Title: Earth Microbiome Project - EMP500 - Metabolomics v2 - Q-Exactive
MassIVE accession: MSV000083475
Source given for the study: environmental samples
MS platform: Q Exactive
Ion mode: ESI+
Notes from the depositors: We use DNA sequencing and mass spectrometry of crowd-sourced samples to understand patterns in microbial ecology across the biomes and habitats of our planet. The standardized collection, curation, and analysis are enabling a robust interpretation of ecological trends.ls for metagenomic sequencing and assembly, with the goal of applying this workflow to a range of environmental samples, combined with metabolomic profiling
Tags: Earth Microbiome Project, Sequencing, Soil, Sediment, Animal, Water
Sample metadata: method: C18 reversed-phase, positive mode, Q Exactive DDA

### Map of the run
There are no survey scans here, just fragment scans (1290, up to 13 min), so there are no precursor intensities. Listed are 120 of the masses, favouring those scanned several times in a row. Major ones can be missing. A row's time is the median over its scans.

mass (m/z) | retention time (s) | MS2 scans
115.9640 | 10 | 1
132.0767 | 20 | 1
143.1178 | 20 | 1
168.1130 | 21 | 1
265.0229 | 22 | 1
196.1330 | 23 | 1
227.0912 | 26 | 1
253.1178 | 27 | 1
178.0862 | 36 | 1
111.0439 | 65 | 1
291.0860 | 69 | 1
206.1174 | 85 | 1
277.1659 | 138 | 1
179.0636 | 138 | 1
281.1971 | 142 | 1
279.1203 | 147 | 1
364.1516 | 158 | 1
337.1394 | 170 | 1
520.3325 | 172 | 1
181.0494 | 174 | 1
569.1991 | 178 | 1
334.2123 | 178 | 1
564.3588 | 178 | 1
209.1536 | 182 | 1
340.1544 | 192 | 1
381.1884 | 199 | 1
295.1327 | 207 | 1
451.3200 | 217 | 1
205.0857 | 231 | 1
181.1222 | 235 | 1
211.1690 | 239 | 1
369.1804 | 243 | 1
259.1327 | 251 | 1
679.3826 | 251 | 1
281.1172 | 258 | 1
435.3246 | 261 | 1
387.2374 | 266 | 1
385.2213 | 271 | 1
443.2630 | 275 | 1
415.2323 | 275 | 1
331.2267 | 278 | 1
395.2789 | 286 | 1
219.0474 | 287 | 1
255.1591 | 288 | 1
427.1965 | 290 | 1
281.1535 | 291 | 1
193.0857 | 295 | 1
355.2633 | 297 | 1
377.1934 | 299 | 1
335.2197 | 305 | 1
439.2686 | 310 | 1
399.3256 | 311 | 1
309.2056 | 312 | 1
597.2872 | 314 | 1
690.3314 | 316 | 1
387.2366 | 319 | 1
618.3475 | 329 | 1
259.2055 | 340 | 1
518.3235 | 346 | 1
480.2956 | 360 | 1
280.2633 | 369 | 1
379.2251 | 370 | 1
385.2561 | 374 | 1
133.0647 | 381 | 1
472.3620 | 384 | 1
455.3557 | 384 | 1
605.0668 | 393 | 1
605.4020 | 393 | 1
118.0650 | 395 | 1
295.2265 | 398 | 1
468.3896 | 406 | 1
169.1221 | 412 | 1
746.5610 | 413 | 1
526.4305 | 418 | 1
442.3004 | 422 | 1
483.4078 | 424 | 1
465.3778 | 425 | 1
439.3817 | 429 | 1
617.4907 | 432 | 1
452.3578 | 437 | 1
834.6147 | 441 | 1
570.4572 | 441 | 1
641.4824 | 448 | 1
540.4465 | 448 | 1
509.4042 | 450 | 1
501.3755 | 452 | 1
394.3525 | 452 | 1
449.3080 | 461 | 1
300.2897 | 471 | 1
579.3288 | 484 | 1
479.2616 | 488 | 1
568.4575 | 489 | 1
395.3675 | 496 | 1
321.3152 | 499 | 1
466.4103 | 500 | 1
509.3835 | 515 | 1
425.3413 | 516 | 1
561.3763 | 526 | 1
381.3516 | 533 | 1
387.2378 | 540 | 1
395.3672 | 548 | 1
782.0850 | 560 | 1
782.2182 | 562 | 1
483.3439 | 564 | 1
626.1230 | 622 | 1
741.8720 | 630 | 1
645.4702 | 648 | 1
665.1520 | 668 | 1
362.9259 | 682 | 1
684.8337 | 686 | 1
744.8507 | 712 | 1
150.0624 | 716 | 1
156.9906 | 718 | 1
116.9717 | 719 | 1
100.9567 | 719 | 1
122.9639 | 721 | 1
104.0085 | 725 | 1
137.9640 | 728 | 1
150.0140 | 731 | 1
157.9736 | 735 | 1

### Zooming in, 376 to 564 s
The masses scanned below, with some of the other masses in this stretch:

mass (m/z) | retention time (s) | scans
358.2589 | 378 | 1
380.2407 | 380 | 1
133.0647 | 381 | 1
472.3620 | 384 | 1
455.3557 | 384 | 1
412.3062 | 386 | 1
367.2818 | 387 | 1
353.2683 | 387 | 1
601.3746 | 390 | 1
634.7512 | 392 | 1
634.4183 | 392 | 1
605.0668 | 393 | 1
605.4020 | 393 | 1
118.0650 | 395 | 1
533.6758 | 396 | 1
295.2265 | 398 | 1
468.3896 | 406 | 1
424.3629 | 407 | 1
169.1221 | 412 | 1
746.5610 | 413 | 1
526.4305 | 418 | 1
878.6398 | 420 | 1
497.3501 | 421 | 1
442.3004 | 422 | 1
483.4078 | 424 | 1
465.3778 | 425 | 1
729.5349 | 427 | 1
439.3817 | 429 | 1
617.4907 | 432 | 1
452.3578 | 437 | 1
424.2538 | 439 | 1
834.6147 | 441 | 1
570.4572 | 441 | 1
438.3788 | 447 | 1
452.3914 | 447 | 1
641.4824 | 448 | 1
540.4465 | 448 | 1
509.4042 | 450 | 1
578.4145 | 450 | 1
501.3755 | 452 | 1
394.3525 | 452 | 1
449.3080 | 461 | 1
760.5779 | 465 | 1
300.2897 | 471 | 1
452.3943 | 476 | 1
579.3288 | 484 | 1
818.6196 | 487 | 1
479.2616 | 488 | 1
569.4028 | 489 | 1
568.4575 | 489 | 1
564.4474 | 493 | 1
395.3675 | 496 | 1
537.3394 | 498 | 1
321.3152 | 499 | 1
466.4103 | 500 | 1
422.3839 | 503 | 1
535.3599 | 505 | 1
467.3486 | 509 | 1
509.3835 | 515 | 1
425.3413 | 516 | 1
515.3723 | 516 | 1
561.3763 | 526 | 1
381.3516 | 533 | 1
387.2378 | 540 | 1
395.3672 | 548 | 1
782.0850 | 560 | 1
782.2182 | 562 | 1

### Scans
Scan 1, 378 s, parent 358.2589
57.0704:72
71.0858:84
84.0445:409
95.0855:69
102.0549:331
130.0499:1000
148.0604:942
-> C19H35NO5, [M+H]+, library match (level 2). SMILES CCCCCCCCCCCCCC(=O)NC(CCC(=O)O)C(=O)O Branching and double-bond position are not determined by this spectrum.
Annotated peaks:
  84.0445 C4H6NO+
  95.0855 C7H11+
  102.0549 C4H8NO2+
  130.0499 C5H8NO3+
  148.0604 C5H10NO4+

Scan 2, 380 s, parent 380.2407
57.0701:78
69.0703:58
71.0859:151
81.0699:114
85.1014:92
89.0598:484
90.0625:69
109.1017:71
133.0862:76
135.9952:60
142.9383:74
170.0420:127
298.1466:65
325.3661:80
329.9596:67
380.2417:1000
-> Comes out with scan 1, and the two masses fit one molecule, C19H35NO5, as [M+H]+ there and [M+Na]+ here. The ion is then C19H35NNaO5+.
Annotated peaks:
  57.0701 C4H9+
  69.0703 C5H9+
  71.0859 C5H11+
  81.0699 C6H9+
  85.1014 C6H13+
  109.1017 C8H13+
  170.0420 C5H9NNaO4+
  380.2417 precursor

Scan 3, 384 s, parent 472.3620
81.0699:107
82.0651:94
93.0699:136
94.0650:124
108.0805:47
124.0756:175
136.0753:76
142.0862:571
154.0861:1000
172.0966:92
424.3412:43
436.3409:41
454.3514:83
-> A weak lead: Cer 26:2;O5, C26H49NO6, [M+H]+. (p = 0.58).
Annotated peaks:
  81.0699 C6H9+
  82.0651 C5H8N+
  93.0699 C7H9+
  94.0650 C6H8N+
  108.0805 C7H10N+
  124.0756 C7H10NO+
  136.0753 C8H10NO+
  142.0862 C7H12NO2+
  154.0861 C8H12NO2+
  172.0966 C8H14NO3+
  424.3412 C25H46NO4+
  436.3409 C26H46NO4+
  454.3514 C26H48NO5+

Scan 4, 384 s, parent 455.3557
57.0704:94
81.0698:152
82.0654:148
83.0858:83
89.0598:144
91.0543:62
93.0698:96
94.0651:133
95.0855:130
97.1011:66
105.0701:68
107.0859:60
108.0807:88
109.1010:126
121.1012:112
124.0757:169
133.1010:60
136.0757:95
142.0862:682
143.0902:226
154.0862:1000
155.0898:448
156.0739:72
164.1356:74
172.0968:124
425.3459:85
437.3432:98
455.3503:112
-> Small ions: 172.0968 C8H14NO3+, 154.0862 C8H12NO2+, 142.0862 C7H12NO2+, 136.0757 C8H10NO+, 133.1010 C10H13+, 124.0757 C7H10NO+, 121.1012 C9H13+, 109.1010 C8H13+, 108.0807 C7H10N+, 107.0859 C8H11+, 105.0701 C8H9+, 97.1011 C7H13+, 95.0855 C7H11+, 94.0651 C6H8N+, 93.0698 C7H9+, 91.0543 C7H7+, 89.0598 C4H9O2+, 83.0858 C6H11+, 82.0654 C5H8N+, 81.0698 C6H9+. No formula scored well. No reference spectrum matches.

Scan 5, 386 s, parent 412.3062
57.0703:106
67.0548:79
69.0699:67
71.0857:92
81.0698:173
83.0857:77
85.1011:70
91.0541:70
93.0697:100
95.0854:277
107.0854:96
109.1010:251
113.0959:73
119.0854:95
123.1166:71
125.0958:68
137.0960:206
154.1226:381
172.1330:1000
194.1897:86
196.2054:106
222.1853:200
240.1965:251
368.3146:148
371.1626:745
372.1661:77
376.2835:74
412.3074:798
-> Small ions: 172.1330 C9H18NO2+, 154.1226 C9H16NO+, 137.0960 C9H13O+, 125.0958 C8H13O+, 123.1166 C9H15+, 119.0854 C9H11+, 113.0959 C7H13O+, 109.1010 C8H13+, 107.0854 C8H11+, 95.0854 C7H11+, 93.0697 C7H9+, 91.0541 C7H7+, 85.1011 C6H13+, 83.0857 C6H11+, 81.0698 C6H9+, 71.0857 C5H11+, 69.0699 C5H9+, 57.0703 C4H9+. No formula scored well. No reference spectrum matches.

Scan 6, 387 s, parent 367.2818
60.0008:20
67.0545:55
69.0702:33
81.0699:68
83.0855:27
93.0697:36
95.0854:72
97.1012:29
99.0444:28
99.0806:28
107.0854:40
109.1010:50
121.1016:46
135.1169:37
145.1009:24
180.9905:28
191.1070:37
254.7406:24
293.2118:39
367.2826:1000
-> Likely formula C20H40O4 ([M+Na]+, ion C20H40NaO4+). This ion alone may not settle the call. (p = 0.88).
Annotated peaks:
  67.0545 C5H7+
  69.0702 C5H9+
  81.0699 C6H9+
  83.0855 C6H11+
  93.0697 C7H9+
  95.0854 C7H11+
  97.1012 C7H13+
  99.0444 C5H7O2+
  99.0806 C6H11O+
  107.0854 C8H11+
  109.1010 C8H13+
  121.1016 C9H13+
  135.1169 C10H15+
  145.1009 C11H13+
  367.2826 precursor

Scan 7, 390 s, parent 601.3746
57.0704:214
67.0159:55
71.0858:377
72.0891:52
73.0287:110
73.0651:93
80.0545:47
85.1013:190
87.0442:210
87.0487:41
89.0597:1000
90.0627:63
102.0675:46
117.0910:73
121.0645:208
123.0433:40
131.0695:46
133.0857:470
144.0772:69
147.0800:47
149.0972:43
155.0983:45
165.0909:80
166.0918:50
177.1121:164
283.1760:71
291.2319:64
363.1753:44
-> Small ions: 165.0909 C10H13O2+, 144.0772 C5H10N3O2+, 133.0857 C6H13O3+, 121.0645 C8H9O+, 117.0910 C6H13O2+, 89.0597 C4H9O2+, 87.0442 C4H7O2+, 85.1013 C6H13+, 73.0651 C4H9O+, 73.0287 C3H5O2+, 71.0858 C5H11+. Formula candidates: C35H53O8+, score 0.16. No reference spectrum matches.

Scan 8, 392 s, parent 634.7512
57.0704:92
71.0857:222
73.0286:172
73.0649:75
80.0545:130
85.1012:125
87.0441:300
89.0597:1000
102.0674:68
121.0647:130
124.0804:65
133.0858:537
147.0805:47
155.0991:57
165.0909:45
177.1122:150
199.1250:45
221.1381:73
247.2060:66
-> Small ions: 133.0858 C6H13O3+, 121.0647 C8H9O+, 89.0597 C4H9O2+, 87.0441 C4H7O2+, 85.1012 C6H13+, 73.0649 C4H9O+, 73.0286 C3H5O2+, 71.0857 C5H11+. No formula scored well. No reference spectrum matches.

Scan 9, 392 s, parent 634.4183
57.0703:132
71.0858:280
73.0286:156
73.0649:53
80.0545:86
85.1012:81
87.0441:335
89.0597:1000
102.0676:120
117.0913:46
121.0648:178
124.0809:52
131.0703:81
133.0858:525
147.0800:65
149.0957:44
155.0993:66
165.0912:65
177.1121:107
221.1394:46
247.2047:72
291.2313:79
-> Small ions: 165.0912 C10H13O2+, 147.0800 C10H11O+, 133.0858 C6H13O3+, 131.0703 C6H11O3+, 121.0648 C8H9O+, 89.0597 C4H9O2+, 87.0441 C4H7O2+, 85.1012 C6H13+, 73.0649 C4H9O+, 73.0286 C3H5O2+, 71.0858 C5H11+, 57.0703 C4H9+. No formula scored well. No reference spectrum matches.

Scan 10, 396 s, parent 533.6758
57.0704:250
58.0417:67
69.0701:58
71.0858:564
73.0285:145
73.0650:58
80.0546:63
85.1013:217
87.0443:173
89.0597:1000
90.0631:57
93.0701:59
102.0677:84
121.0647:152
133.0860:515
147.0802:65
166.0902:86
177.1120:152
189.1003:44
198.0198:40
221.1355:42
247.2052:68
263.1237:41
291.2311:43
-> Small ions: 133.0860 C6H13O3+, 121.0647 C8H9O+, 93.0701 C7H9+, 89.0597 C4H9O2+, 87.0443 C4H7O2+, 85.1013 C6H13+, 73.0650 C4H9O+, 73.0285 C3H5O2+, 71.0858 C5H11+, 69.0701 C5H9+. No formula scored well. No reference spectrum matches.

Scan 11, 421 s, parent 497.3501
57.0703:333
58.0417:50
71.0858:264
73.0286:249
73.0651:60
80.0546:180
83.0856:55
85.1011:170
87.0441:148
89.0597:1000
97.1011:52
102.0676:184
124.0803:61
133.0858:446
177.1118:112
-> Small ions: 133.0858 C6H13O3+, 97.1011 C7H13+, 89.0597 C4H9O2+, 87.0441 C4H7O2+, 85.1011 C6H13+, 83.0856 C6H11+, 73.0651 C4H9O+, 73.0286 C3H5O2+, 71.0858 C5H11+, 57.0703 C4H9+. Formula candidates: C25H53O7S+, score 0.09. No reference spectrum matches.

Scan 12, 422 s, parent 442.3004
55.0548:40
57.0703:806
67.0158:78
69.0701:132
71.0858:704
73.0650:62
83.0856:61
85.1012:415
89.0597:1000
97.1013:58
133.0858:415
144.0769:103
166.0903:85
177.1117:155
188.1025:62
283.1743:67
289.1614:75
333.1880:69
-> Formula candidates: C20H44NO9+, score 0.66. Top candidate: [M+NH4]+ of C20H40O9. If C20H44NO9+: fragments: 283.1743 C12H27O7+, 177.1117 C8H17O4+, 133.0858 C6H13O3+, 97.1013 C7H13+, 89.0597 C4H9O2+, 85.1012 C6H13+, 83.0856 C6H11+, 73.0650 C4H9O+, 71.0858 C5H11+, 69.0701 C5H9+, 57.0703 C4H9+, 55.0548 C4H7+. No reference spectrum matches.

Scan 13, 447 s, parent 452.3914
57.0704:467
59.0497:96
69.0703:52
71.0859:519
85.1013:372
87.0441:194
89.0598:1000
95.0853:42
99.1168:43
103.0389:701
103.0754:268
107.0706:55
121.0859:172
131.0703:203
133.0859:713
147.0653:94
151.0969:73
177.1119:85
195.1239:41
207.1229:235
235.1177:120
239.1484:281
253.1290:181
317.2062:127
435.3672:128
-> Small ions: 147.0653 C6H11O4+, 133.0859 C6H13O3+, 131.0703 C6H11O3+, 121.0859 C5H13O3+, 107.0706 C4H11O3+, 103.0754 C5H11O2+, 103.0389 C4H7O3+, 89.0598 C4H9O2+, 87.0441 C4H7O2+, 85.1013 C6H13+, 71.0859 C5H11+, 69.0703 C5H9+. No formula scored well. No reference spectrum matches.

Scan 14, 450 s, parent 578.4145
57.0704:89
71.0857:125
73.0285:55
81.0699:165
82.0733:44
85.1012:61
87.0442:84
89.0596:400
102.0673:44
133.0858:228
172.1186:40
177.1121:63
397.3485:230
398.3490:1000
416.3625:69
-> Small ions: 133.0858 C6H13O3+, 89.0596 C4H9O2+, 87.0442 C4H7O2+, 85.1012 C6H13+, 81.0699 C6H9+, 73.0285 C3H5O2+, 71.0857 C5H11+. No formula scored well. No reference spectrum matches.

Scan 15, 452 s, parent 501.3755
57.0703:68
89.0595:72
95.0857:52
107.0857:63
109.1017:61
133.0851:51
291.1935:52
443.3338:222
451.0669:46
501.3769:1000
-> [M+Na]+ of C26H54O7; a weak lead is 3,6,9,12,15,18-Hexaoxadotriacontan-1-ol, CCCCCCCCCCCCCCOCCOCCOCCOCCOCCOCCO or something close to it. This ion alone may not settle the call. (p = 0.61).
Annotated peaks:
  57.0703 C4H9+
  95.0857 C7H11+
  107.0857 C8H11+
  109.1017 C8H13+
  443.3338 C23H48NaO6+
  501.3769 precursor

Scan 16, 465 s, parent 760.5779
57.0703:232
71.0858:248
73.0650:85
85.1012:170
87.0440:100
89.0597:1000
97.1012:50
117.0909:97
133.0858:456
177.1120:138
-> [M+NH4]+ of C38H78O13; a weak lead is CCCCCCCCCCCCCCOCCOCCOCCOCCOCCOCCOCCOCCOCCOCCOCCOCCO or something close to it. (p = 0.53). Likely class: Organooxygen compounds.
Annotated peaks:
  57.0703 C4H9+
  71.0858 C5H11+
  73.0650 C4H9O+
  85.1012 C6H13+
  87.0440 C4H7O2+
  89.0597 C4H9O2+
  97.1012 C7H13+
  117.0909 C6H13O2+
  133.0858 C6H13O3+
  177.1120 C8H17O4+

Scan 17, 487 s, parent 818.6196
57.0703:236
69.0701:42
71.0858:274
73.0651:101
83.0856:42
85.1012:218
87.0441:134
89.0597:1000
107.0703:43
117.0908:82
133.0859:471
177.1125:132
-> [M+NH4]+ of C41H84O14; a weak lead is CCCCCCCCCCCCCCCOCCOCCOCCOCCOCCOCCOCCOCCOCCOCCOCCOCCOCCO or something close to it. (p = 0.52). Likely class: Organooxygen compounds.
Annotated peaks:
  57.0703 C4H9+
  69.0701 C5H9+
  71.0858 C5H11+
  73.0651 C4H9O+
  83.0856 C6H11+
  85.1012 C6H13+
  87.0441 C4H7O2+
  89.0597 C4H9O2+
  107.0703 C4H11O3+
  117.0908 C6H13O2+
  133.0859 C6H13O3+
  177.1125 C8H17O4+

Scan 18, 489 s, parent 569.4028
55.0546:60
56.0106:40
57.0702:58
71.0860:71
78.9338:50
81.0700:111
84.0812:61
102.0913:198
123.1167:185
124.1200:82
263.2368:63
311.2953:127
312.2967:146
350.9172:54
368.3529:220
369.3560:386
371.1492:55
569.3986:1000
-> Small ions: 123.1167 C9H15+, 102.0913 C5H12NO+, 84.0812 C5H10N+, 81.0700 C6H9+, 71.0860 C5H11+, 57.0702 C4H9+, 55.0546 C4H7+. No formula scored well. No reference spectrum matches.

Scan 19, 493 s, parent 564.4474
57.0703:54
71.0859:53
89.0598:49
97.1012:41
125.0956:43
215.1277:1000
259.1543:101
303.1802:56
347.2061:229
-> Likely formula C30H58O8 ([M+NH4]+, ion C30H62NO8+). (p = 0.78).
Annotated peaks:
  57.0703 C4H9+
  71.0859 C5H11+
  97.1012 C7H13+
  125.0956 C8H13O+
  215.1277 C11H19O4+
  259.1543 C13H23O5+
  303.1802 C15H27O6+

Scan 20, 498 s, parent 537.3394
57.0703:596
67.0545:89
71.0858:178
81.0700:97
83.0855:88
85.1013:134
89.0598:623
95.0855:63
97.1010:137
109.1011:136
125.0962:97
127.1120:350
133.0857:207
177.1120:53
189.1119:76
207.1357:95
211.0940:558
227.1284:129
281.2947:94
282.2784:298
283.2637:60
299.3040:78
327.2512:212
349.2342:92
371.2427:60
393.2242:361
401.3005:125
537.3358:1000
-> Small ions: 133.0857 C6H13O3+, 127.1120 C8H15O+, 125.0962 C8H13O+, 109.1011 C8H13+, 97.1010 C7H13+, 95.0855 C7H11+, 89.0598 C4H9O2+, 85.1013 C6H13+, 83.0855 C6H11+, 81.0700 C6H9+, 71.0858 C5H11+, 67.0545 C5H7+, 57.0703 C4H9+. No formula scored well. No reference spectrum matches.

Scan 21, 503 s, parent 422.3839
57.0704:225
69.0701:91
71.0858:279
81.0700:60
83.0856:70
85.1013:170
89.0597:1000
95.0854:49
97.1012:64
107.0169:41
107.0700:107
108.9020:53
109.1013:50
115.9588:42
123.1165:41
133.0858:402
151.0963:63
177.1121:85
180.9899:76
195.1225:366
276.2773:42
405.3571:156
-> [M+NH4]+ of C23H48O5; a weak lead is 2-[2-[2-(2-pentadecoxyethoxy)ethoxy]ethoxy]ethanol, CCCCCCCCCCCCCCCOCCOCCOCCOCCO or something close to it. (p = 0.56). Likely class: Organooxygen compounds.
Annotated peaks:
  57.0704 C4H9+
  69.0701 C5H9+
  71.0858 C5H11+
  81.0700 C6H9+
  83.0856 C6H11+
  85.1013 C6H13+
  95.0854 C7H11+
  97.1012 C7H13+
  107.0700 C4H11O3+
  109.1013 C8H13+
  123.1165 C9H15+
  151.0963 C6H15O4+
  195.1225 C8H19O5+
  405.3571 C23H49O5+

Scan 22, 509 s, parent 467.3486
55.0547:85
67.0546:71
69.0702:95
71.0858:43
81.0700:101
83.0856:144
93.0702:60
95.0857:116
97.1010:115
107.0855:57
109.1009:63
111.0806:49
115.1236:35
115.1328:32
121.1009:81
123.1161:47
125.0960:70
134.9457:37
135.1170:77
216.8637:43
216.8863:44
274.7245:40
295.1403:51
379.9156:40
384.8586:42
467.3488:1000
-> Likely formula C29H48O3 ([M+Na]+, ion C29H48NaO3+). This ion alone may not settle the call. (p = 0.72).
Annotated peaks:
  55.0547 C4H7+
  67.0546 C5H7+
  69.0702 C5H9+
  71.0858 C5H11+
  81.0700 C6H9+
  83.0856 C6H11+
  93.0702 C7H9+
  95.0857 C7H11+
  97.1010 C7H13+
  107.0855 C8H11+
  109.1009 C8H13+
  111.0806 C7H11O+
  121.1009 C9H13+
  123.1161 C9H15+
  125.0960 C8H13O+
  135.1170 C10H15+
  467.3488 precursor

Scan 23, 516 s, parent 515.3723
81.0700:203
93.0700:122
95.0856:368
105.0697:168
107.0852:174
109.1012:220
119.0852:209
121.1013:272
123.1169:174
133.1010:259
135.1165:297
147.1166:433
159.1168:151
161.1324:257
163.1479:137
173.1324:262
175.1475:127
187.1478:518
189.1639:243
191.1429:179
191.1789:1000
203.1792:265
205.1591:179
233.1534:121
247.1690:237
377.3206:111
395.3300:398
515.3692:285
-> Likely formula C32H50O5 ([M+H]+, ion C32H51O5+). (p = 0.86).
Annotated peaks:
  81.0700 C6H9+
  93.0700 C7H9+
  95.0856 C7H11+
  105.0697 C8H9+
  107.0852 C8H11+
  109.1012 C8H13+
  119.0852 C9H11+
  121.1013 C9H13+
  123.1169 C9H15+
  133.1010 C10H13+
  135.1165 C10H15+
  147.1166 C11H15+
  159.1168 C12H15+
  161.1324 C12H17+
  163.1479 C12H19+
  173.1324 C13H17+
  175.1475 C13H19+
  187.1478 C14H19+
  189.1639 C14H21+
  191.1429 C13H19O+
  191.1789 C14H23+
  203.1792 C15H23+
  205.1591 C14H21O+
  233.1534 C15H21O2+
  247.1690 C16H23O2+
  377.3206 C28H41+
  395.3300 C28H43O+
  515.3692 precursor
Possible structures for C32H50O5 [M+H]+ (probability):
  COC(=O)C12CCC(C(C)=O)C1C1CCC3C4(C)CCC(OC(C)=O)C(C)(C)C4CCC3(C)C1(C)CC2: 0.12
  something else: 0.88

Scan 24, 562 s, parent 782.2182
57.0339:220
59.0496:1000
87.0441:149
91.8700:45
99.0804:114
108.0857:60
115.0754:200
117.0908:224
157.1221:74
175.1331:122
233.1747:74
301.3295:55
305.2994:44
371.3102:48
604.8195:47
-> Small ions: 157.1221 C9H17O2+, 117.0908 C6H13O2+, 115.0754 C6H11O2+, 99.0804 C6H11O+, 87.0441 C4H7O2+, 59.0496 C3H7O+, 57.0339 C3H5O+. No formula scored well. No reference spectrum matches.

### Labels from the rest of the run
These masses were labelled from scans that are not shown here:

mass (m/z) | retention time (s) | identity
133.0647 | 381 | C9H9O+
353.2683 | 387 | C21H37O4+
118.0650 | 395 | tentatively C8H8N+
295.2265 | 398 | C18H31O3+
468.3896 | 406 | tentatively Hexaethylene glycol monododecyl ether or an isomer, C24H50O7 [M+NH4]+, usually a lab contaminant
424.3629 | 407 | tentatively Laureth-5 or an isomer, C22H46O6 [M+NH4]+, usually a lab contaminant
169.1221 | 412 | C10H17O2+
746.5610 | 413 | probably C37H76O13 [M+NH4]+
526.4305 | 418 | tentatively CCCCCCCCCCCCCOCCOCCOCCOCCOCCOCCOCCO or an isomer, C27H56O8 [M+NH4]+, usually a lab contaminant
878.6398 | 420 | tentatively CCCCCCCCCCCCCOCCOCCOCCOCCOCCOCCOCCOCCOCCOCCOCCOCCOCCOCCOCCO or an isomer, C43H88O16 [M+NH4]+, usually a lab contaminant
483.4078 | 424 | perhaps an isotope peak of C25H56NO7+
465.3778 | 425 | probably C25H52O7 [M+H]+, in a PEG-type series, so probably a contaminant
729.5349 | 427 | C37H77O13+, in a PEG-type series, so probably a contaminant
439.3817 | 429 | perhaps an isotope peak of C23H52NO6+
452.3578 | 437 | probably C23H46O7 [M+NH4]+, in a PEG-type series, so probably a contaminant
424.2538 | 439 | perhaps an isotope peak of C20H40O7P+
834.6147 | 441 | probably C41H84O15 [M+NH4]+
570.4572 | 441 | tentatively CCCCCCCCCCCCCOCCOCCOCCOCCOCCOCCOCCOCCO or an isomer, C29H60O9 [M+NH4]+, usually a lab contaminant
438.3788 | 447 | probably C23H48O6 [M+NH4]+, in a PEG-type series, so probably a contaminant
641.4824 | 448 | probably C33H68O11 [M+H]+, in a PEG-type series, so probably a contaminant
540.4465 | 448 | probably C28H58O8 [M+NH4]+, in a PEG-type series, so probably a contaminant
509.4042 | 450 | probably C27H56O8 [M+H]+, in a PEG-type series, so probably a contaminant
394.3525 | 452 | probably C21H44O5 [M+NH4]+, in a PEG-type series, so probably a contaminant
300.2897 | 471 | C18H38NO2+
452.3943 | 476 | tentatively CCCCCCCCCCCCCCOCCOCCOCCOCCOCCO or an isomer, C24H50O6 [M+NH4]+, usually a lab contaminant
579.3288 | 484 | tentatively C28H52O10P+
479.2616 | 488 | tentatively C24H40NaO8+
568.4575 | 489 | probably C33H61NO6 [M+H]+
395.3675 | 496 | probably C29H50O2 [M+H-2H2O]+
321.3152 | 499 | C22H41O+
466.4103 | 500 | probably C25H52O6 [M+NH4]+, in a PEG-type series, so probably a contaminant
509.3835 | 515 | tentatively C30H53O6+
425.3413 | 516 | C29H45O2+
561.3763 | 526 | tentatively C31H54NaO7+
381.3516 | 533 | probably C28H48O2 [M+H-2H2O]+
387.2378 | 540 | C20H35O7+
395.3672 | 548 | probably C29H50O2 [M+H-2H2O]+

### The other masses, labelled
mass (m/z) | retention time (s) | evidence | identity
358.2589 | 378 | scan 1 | putatively CCCCCCCCCCCCCC(=O)NC(CCC(=O)O)C(=O)O or an isomer, C19H35NO5 [M+H]+
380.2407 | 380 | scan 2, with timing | probably [M+Na]+ of the molecule that gives 358.2589 (putatively CCCCCCCCCCCCCC(=O)NC(CCC(=O)O)C(=O)O or an isomer)
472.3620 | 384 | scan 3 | tentatively Cer 26:2;O5, C26H49NO6 [M+H]+
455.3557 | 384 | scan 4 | unknown
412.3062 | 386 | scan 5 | unknown
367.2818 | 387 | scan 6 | probably C20H40O4 [M+Na]+
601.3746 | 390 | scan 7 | unknown
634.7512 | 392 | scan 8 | unknown
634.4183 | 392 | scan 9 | unknown
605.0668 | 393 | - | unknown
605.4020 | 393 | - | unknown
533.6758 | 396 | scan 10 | unknown
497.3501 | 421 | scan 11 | unknown
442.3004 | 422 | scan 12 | unknown
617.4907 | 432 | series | likely an ethoxylated polymer, one of a series 44.026 Da apart in neutral mass
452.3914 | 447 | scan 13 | unknown
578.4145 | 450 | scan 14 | unknown
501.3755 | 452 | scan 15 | tentatively 3,6,9,12,15,18-Hexaoxadotriacontan-1-ol or an isomer, C26H54O7 [M+Na]+, usually a lab contaminant
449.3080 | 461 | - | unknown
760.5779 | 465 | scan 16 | tentatively CCCCCCCCCCCCCCOCCOCCOCCOCCOCCOCCOCCOCCOCCOCCOCCOCCO or an isomer, C38H78O13 [M+NH4]+, usually a lab contaminant
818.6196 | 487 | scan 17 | tentatively CCCCCCCCCCCCCCCOCCOCCOCCOCCOCCOCCOCCOCCOCCOCCOCCOCCOCCO or an isomer, C41H84O14 [M+NH4]+, usually a lab contaminant
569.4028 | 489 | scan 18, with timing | probably [M+Na]+ of the molecule that gives 564.4474 (C30H58O8)
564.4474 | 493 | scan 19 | probably C30H58O8 [M+NH4]+
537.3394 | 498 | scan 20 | unknown
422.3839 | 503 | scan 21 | tentatively 2-[2-[2-(2-pentadecoxyethoxy)ethoxy]ethoxy]ethanol or an isomer, C23H48O5 [M+NH4]+, usually a lab contaminant
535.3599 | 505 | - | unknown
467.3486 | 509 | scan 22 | probably C29H48O3 [M+Na]+
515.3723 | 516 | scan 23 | probably C32H50O5 [M+H]+
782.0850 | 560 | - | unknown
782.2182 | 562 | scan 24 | unknown

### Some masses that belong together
- At 378 s, 2 masses probably come from one molecule, putatively CCCCCCCCCCCCCC(=O)NC(CCC(=O)O)C(=O)O or an isomer (C19H35NO5): 358.2589 [M+H]+ and 380.2407 [M+Na]+.
- At 493 s, 2 masses probably come from one molecule, C30H58O8: 564.4474 [M+NH4]+ and 569.4028 [M+Na]+.